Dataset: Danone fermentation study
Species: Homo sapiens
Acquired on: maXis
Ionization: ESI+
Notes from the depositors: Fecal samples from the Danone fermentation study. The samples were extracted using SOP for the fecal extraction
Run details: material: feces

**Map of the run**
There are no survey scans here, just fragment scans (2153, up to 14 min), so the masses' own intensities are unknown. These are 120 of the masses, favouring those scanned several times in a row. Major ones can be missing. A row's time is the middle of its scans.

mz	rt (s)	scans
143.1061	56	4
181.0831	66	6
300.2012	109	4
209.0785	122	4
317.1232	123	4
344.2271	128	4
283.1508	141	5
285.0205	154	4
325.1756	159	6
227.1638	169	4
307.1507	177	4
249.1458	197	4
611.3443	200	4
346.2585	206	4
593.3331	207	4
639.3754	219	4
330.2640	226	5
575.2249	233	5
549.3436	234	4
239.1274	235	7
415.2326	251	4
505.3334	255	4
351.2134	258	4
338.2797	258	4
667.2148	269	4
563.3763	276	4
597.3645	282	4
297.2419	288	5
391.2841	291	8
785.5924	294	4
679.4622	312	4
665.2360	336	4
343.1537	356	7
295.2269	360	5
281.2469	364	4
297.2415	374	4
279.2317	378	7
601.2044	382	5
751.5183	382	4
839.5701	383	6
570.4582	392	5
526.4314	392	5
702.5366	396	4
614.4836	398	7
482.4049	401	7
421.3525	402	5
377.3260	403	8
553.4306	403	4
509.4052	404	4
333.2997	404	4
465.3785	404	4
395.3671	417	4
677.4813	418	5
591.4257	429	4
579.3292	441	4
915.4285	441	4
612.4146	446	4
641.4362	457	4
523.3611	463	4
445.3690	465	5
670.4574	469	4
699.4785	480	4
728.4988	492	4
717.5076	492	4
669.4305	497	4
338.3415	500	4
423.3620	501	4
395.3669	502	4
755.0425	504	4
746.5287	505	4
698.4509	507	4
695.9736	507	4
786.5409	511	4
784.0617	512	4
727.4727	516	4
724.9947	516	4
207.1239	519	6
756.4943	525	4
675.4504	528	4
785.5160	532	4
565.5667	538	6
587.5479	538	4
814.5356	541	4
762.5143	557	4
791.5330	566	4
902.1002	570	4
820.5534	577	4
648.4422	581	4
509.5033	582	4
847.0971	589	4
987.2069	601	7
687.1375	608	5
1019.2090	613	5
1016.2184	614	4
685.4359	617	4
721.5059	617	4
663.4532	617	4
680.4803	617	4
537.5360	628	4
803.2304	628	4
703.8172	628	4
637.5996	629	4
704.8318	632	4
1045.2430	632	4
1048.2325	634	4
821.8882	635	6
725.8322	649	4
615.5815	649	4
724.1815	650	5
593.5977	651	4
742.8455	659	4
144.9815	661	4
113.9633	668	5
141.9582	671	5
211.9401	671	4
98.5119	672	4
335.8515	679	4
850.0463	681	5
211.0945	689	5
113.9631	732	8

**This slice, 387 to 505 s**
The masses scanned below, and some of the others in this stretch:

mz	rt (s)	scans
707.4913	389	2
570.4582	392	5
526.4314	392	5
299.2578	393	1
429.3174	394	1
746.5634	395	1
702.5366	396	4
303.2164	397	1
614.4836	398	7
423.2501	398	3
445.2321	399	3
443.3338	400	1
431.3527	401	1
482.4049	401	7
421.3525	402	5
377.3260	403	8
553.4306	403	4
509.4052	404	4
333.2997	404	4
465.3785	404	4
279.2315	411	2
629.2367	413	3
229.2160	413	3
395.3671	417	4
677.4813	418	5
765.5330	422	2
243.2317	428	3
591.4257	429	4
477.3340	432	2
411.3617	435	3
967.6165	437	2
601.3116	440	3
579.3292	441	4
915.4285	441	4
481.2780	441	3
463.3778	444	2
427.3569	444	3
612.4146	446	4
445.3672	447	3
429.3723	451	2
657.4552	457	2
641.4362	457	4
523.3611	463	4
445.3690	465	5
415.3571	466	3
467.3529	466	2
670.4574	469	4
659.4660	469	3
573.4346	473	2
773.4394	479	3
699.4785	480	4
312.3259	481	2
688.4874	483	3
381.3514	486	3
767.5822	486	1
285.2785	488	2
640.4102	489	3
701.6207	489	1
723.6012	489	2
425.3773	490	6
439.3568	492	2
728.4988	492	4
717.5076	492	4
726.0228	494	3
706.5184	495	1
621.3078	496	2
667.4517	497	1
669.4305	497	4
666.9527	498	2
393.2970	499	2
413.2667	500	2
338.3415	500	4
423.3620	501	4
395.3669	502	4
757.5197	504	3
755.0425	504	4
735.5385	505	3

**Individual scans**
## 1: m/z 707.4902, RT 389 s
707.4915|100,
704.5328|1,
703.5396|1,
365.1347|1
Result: Best ion formula, uncertain: C35H72NaO12+. This ion alone may not settle the call.

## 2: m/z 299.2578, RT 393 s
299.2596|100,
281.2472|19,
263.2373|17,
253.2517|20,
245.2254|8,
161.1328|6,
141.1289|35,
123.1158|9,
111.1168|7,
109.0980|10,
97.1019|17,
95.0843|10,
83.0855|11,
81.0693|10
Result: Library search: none. Formula: undetermined. Precursor loses H2O to 281.2472, 2 H2O to 263.2373, CH2O2 to 253.2517, 3 H2O to 245.2254. By mass alone: 111.1168 C8H15+, 83.0855 C6H11+, 81.0693 C6H9+.

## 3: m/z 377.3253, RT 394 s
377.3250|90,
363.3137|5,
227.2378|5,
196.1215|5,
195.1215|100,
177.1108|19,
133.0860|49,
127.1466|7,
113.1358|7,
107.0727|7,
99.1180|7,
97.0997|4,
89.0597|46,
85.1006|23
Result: Tentatively 2-[2-[2-(2-tridecoxyethoxy)ethoxy]ethoxy]ethanol, CCCCCCCCCCCCCOCCOCCOCCOCCO or a related isomer (C21H44O5, [M+H]+). Estimated probability 0.51. Class: Organooxygen compounds. This scan alone may not settle the call.
Fragment ions: 85.1006 C6H13+ | 195.1215 C8H19O5+ | 377.3250 C21H45O5+ (precursor)

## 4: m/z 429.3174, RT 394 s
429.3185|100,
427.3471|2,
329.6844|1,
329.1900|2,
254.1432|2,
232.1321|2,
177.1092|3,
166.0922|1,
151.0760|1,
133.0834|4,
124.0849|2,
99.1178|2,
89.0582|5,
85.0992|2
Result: Best ion formula, uncertain: C22H46NaO6+. This scan alone may not settle the call.

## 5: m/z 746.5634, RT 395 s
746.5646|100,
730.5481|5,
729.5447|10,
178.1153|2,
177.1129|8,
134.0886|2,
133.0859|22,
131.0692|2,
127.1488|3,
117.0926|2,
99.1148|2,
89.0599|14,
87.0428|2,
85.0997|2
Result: Tentatively CCCCCCCCCCCCCOCCOCCOCCOCCOCCOCCOCCOCCOCCOCCOCCOCCO or a related isomer (C37H76O13, [M+NH4]+). Estimated probability 0.51. Class: Organooxygen compounds. This scan alone may not settle the call.
Fragment ions: 89.0599 C4H9O2+ | 127.1488 C9H19+ | 131.0692 C6H11O3+ | 133.0859 C6H13O3+ | 746.5646 C37H80NO13+ (precursor)
Structure candidates for C37H76O13 [M+NH4]+, most likely first: 0.36 CCCCCCCCCCCCCOCCOCCOCCOCCOCCOCCOCCOCCOCCOCCOCCOCCO | 0.64 not listed

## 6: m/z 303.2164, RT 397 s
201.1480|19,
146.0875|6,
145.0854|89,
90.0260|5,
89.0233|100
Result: [M+H]+ of C16H30O5, probably dibutyl 2-butoxybutanedioate, CCCCOC(=O)CC(OCCCC)C(=O)OCCCC. Estimated probability 0.72.
Fragment ions: 89.0233 C3H5O3+ | 145.0854 C7H13O3+ | 201.1480 C11H21O3+
Structure candidates for C16H30O5 [M+H]+, most likely first: 0.72 dibutyl 2-butoxybutanedioate, CCCCOC(=O)CC(OCCCC)C(=O)OCCCC | 0.03 bis(2-methylpropyl) 2-(2-methylpropoxy)butanedioate, CC(C)COC(=O)CC(OCC(C)C)C(=O)OCC(C)C | 0.25 not listed

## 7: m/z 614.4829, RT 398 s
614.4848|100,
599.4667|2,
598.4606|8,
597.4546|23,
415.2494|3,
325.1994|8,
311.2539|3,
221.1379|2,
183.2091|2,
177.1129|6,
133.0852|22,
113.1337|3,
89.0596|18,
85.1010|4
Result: Tentatively CCCCCCCCCCCCCOCCOCCOCCOCCOCCOCCOCCOCCOCCO or a related isomer (C31H64O10, [M+NH4]+). Estimated probability 0.51. Class: Organooxygen compounds.
Fragment ions: 85.1010 C6H13+ | 89.0596 C4H9O2+ | 133.0852 C6H13O3+ | 221.1379 C10H21O5+ | 325.1994 C18H29O5+ | 597.4546 C31H65O10+ | 614.4848 C31H68NO10+ (precursor)
Structure candidates for C31H64O10 [M+NH4]+, most likely first: 0.37 CCCCCCCCCCCCCOCCOCCOCCOCCOCCOCCOCCOCCOCCO | 0.06 CC(C)CCCCCCCCCCOCCOCCOCCOCCOCCOCCOCCOCCOCCO | 0.04 CCCCCCCCCCC(C)COCCOCCOCCOCCOCCOCCOCCOCCOCCO | 0.53 not listed

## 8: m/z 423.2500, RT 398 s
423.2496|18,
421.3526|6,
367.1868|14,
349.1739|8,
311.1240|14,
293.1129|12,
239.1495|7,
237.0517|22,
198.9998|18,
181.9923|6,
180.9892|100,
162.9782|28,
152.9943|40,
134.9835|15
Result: [M+H]+ of C20H39O7P, probably dibutyl 2-dibutoxyphosphorylbutanedioate, CCCCOC(=O)CC(C(=O)OCCCC)P(=O)(OCCCC)OCCCC. Estimated probability 0.76.
Fragment ions: 134.9835 C3H4O4P+ | 152.9943 C3H6O5P+ | 162.9782 C4H4O5P+ | 180.9892 C4H6O6P+ | 198.9998 C4H8O7P+ | 237.0517 C8H14O6P+ | 311.1240 C12H24O7P+ | 367.1868 C16H32O7P+ | 423.2496 C20H40O7P+ (precursor)
Structure candidates for C20H39O7P [M+H]+, most likely first: 0.76 dibutyl 2-dibutoxyphosphorylbutanedioate, CCCCOC(=O)CC(C(=O)OCCCC)P(=O)(OCCCC)OCCCC | 0.24 not listed

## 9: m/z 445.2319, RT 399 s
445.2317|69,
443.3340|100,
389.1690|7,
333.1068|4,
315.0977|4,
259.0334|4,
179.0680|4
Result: Elutes with scan 8, and together they fit one molecule, C20H39O7P, as [M+H]+ there and [M+Na]+ here. That would make the ion C20H39NaO7P+.

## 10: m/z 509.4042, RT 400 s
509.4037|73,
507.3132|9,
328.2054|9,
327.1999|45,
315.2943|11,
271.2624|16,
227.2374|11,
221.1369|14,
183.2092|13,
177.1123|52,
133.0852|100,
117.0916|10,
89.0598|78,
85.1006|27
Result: C27H57O8+; most likely C27H56O8 as [M+H]+. No structure assigned. Estimated probability 0.88.
Fragment ions: 85.1006 C6H13+ | 117.0916 C6H13O2+ | 227.2374 C15H31O+ | 271.2624 C17H35O2+ | 327.1999 C14H31O8+ | 509.4037 C27H57O8+ (precursor)
Structure candidates for C27H56O8 [M+H]+, most likely first: 0.27 CCCCCCCCCCCCCOCCOCCOCCOCCOCCOCCOCCO | 0.11 CC(C)CCCCCCCCCCOCCOCCOCCOCCOCCOCCOCCO | 0.62 not listed

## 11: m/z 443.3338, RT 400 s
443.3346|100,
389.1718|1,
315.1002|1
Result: Ion formula C23H48NaO6+; adduct and structure open. This ion alone may not settle the call.

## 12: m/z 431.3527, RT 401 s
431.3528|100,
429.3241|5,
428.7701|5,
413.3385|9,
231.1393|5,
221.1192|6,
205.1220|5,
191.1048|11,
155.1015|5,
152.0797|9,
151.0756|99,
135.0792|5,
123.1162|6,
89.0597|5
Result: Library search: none. Formula candidates: C28H47O3+, score 0.70; C25H51O3S+, score 0.10. If C28H47O3+: assigned ions: 205.1220 C13H17O2+, 151.0756 C9H11O2+, 135.0792 C9H11O+, 123.1162 C9H15+.

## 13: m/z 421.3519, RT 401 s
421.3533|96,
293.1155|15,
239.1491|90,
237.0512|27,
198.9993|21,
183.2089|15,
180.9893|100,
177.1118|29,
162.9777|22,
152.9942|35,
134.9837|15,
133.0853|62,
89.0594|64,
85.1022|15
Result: C23H49O6+; most likely C23H48O6 as [M+H]+. No structure assigned.

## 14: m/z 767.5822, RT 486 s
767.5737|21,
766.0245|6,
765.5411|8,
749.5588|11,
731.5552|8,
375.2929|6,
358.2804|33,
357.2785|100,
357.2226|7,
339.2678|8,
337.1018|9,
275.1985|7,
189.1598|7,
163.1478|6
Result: C48H79O7+; most likely C48H78O7 as [M+H]+. No structure assigned. Estimated probability 0.88. Class: Steroids and steroid derivatives.
Fragment ions: 163.1478 C12H19+ | 339.2678 C24H35O+ | 357.2785 C24H37O2+ | 767.5737 C48H79O7+ (precursor)
Structure candidates for C48H78O7 [M+H]+, most likely first: 0.14 CC(CCC(=O)OC1CCC2(C)C(C1)CC(O)C1C2CCC2(C)C(C(C)CCC(=O)O)CCC12)C1CCC2C3C(O)CC4CC(O)CCC4(C)C3CCC12C | 0.04 CC(CCC(=O)OC(=O)CCC(C)C1CCC2C3C(O)CC4CC(O)CCC4(C)C3CCC12C)C1CCC2C3C(O)CC4CC(O)CCC4(C)C3CCC12C | 0.82 not listed

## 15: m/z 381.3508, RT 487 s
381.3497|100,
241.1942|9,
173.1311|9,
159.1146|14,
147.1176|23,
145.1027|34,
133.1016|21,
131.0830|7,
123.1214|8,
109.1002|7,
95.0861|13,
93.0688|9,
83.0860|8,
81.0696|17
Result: Best ion formula, uncertain: C28H45+. This scan alone may not settle the call.

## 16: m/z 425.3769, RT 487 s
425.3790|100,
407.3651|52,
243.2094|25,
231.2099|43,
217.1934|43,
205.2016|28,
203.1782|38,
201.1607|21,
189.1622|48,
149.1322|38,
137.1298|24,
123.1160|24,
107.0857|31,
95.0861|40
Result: Ion formula C30H49O+; adduct and structure open.

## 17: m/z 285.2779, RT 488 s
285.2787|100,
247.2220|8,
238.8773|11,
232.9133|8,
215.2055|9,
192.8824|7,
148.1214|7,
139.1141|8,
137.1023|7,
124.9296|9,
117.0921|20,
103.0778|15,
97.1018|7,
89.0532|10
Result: Best ion formula, uncertain: C18H37O2+.

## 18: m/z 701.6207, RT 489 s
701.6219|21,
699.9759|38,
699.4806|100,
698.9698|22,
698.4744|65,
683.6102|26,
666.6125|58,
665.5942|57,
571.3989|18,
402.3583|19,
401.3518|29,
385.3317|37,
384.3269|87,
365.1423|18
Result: Best ion formula, uncertain: C44H81N2O4+. This scan alone may not settle the call.

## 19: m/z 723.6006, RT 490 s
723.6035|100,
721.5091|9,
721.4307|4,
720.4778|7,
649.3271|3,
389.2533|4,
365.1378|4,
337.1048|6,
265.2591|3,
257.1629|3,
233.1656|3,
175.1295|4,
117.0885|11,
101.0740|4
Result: Best ion formula, uncertain: C44H80N2NaO4+. This ion alone may not settle the call.

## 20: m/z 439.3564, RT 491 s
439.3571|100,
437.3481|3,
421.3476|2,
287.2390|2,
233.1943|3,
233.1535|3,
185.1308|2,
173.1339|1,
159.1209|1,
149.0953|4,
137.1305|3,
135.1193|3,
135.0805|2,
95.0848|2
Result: Ion formula C30H47O2+; adduct and structure open.

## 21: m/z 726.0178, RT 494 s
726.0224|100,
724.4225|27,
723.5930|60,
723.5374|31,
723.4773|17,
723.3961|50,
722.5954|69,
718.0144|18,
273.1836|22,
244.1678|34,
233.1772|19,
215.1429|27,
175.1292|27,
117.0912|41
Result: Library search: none. Formula: undetermined. By mass alone: 117.0912 C6H13O2+.

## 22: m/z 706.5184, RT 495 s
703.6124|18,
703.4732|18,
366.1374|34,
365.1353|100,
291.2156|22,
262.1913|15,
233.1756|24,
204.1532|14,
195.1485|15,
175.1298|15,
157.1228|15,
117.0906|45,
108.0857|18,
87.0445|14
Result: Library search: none. Formula: undetermined. By mass alone: 87.0445 C4H7O2+.

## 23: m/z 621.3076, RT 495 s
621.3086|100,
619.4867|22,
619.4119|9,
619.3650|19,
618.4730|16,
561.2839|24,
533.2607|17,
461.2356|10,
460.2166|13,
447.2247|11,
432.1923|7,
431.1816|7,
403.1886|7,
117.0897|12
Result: Best ion formula, uncertain: C37H41N4O5+. This scan alone may not settle the call.

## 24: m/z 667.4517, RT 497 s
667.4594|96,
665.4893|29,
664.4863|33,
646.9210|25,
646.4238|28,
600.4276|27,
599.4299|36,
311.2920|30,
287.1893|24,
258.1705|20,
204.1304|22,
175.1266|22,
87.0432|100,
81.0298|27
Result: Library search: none. Formula: undetermined. By mass alone: 87.0432 C4H7O2+.

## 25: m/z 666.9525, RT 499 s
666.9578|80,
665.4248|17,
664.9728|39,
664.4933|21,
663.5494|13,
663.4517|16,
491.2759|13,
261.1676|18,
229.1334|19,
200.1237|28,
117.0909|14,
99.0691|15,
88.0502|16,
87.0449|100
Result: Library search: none. Formula: undetermined. By mass alone: 117.0909 C6H13O2+.

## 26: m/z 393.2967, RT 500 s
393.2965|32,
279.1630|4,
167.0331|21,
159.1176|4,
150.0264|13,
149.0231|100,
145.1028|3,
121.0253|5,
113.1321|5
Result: C22H42NaO4+; most likely C22H42O4 as [M+Na]+. No structure assigned.

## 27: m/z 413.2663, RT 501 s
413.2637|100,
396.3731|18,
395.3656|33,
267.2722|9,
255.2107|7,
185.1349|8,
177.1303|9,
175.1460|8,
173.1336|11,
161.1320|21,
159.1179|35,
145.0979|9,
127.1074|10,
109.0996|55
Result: Best ion formula, uncertain: C24H38NaO4+. This scan alone may not settle the call.

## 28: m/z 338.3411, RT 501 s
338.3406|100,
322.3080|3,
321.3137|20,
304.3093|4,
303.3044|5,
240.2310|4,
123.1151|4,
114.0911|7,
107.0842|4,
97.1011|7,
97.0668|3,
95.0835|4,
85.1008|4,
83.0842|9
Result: Likely the lipid FA 22:1 amide (C22H43NO, [M+H]+). This scan alone may not settle the call. Estimated probability 0.72.
Fragment ions: 85.1008 C6H13+ | 97.1011 C7H13+ | 114.0911 C6H12NO+ | 240.2310 C15H30NO+ | 303.3044 C22H39+ | 321.3137 C22H41O+ | 338.3406 C22H44NO+ (precursor)

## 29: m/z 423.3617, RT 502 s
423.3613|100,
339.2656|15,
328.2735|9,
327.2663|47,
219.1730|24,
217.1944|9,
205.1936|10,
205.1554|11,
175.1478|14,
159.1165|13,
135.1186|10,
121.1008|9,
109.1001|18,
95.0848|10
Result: C30H47O+; most likely C30H46O as [M+H]+. No structure assigned.

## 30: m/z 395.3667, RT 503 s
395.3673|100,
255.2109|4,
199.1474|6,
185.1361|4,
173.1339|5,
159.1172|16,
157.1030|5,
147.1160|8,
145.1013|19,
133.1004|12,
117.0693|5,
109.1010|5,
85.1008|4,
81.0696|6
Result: Best ion formula, uncertain: C29H47+. Estimated probability 0.88.
Fragment ions: 81.0696 C6H9+ | 85.1008 C6H13+ | 109.1010 C8H13+ | 117.0693 C9H9+ | 133.1004 C10H13+ | 145.1013 C11H13+ | 147.1160 C11H15+ | 159.1172 C12H15+ | 199.1474 C15H19+ | 255.2109 C19H27+ | 395.3673 C29H47+ (precursor)
Structure candidates, most likely first: 0.19 Ikshusterol, CCC(CCC(C)C1CCC2C3C(O)C=C4CC(O)CCC4(C)C3CCC12C)C(C)C as [M+H-2H2O]+ | 0.04 Stigmast-4-ene-3,6-diol, CCC(CCC(C)C1CCC2C3CC(O)C4=CC(O)CCC4(C)C3CCC12C)C(C)C as [M+H-2H2O]+ | 0.04 CCC(CCC(C)C1CCC2C3C=CC4=CC=CCC4(C)C3CCC12C)C(C)C as [M+H]+ | 0.73 not listed

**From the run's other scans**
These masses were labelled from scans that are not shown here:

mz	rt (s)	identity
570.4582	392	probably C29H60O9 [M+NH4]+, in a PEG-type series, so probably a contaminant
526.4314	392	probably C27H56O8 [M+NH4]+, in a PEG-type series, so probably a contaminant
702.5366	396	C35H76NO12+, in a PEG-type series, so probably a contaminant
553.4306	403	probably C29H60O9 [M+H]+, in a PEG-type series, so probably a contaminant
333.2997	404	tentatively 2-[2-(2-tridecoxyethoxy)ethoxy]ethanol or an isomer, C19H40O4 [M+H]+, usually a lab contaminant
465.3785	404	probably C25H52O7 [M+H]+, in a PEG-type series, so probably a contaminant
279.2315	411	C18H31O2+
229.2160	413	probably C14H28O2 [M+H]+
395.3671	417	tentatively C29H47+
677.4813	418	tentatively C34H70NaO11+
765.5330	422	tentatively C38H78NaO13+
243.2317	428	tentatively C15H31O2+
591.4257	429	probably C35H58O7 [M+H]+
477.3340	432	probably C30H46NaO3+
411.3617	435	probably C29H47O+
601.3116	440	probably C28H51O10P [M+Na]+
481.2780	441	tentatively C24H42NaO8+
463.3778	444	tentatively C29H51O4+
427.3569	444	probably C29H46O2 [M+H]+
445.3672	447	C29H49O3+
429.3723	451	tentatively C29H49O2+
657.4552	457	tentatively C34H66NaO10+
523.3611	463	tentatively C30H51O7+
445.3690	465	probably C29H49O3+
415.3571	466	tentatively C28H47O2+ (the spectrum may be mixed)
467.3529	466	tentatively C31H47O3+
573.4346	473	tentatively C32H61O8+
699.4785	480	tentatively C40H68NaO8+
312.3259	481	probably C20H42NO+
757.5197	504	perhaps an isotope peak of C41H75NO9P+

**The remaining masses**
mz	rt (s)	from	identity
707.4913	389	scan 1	tentatively C35H72NaO12+
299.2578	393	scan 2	no label
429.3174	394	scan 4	tentatively C22H46NaO6+
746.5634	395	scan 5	tentatively CCCCCCCCCCCCCOCCOCCOCCOCCOCCOCCOCCOCCOCCOCCOCCOCCO or an isomer, C37H76O13 [M+NH4]+, usually a lab contaminant
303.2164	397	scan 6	likely dibutyl 2-butoxybutanedioate, C16H30O5 [M+H]+, usually a lab contaminant
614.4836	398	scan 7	tentatively CCCCCCCCCCCCCOCCOCCOCCOCCOCCOCCOCCOCCOCCO or an isomer, C31H64O10 [M+NH4]+, usually a lab contaminant
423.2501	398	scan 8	likely dibutyl 2-dibutoxyphosphorylbutanedioate, C20H39O7P [M+H]+, usually a lab contaminant
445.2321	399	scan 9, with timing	probably [M+Na]+ of the molecule that gives 423.2501 (likely dibutyl 2-dibutoxyphosphorylbutanedioate), usually a lab contaminant
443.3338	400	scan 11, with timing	probably [M+Na]+ of the molecule that gives 421.3525 (C23H48O6), in a PEG-type series, so probably a contaminant
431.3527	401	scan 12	no label
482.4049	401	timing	probably [M+NH4]+ of the molecule that gives 465.3785 (C25H52O7), in a PEG-type series, so probably a contaminant
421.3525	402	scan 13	probably C23H48O6 [M+H]+, in a PEG-type series, so probably a contaminant
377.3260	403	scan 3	tentatively 2-[2-[2-(2-tridecoxyethoxy)ethoxy]ethoxy]ethanol or an isomer, C21H44O5 [M+H]+, usually a lab contaminant
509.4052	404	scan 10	probably C27H56O8 [M+H]+, in a PEG-type series, so probably a contaminant
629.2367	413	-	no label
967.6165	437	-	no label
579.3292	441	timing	probably [M+H]+ of the molecule that gives 601.3116 (C28H51O10P)
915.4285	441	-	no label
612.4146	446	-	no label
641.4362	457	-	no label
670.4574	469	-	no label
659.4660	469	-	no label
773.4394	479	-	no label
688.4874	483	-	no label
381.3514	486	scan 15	tentatively C28H45+
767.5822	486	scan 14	probably C48H78O7 [M+H]+
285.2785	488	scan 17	tentatively C18H37O2+
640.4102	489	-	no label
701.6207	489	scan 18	tentatively C44H81N2O4+
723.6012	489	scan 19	tentatively C44H80N2NaO4+
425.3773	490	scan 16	probably C30H49O+
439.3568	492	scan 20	probably C30H47O2+
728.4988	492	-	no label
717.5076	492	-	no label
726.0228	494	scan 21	no label
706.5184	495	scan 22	no label
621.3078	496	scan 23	tentatively C37H41N4O5+
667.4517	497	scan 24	no label
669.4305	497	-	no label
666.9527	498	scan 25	no label
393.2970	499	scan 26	probably C22H42O4 [M+Na]+
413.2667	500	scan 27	tentatively C24H38NaO4+
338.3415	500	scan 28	likely FA 22:1 amide, C22H43NO [M+H]+, usually a lab contaminant
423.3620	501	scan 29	probably C30H46O [M+H]+
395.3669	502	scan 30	tentatively C29H47+
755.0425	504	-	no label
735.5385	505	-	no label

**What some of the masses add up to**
- At 398 s, 2 masses probably come from one molecule, likely dibutyl 2-dibutoxyphosphorylbutanedioate (C20H39O7P), usually a lab contaminant: 423.2501 [M+H]+ and 445.2321 [M+Na]+.
- At 402 s, 2 masses probably come from one molecule, C23H48O6, in a PEG-type series, so probably a contaminant: 421.3525 [M+H]+ and 443.3338 [M+Na]+.
- At 404 s, 2 masses probably come from one molecule, C25H52O7, in a PEG-type series, so probably a contaminant: 465.3785 [M+H]+ and 482.4049 [M+NH4]+.
- At 440 s, 2 masses probably come from one molecule, C28H51O10P: 601.3116 [M+Na]+ and 579.3292 [M+H]+.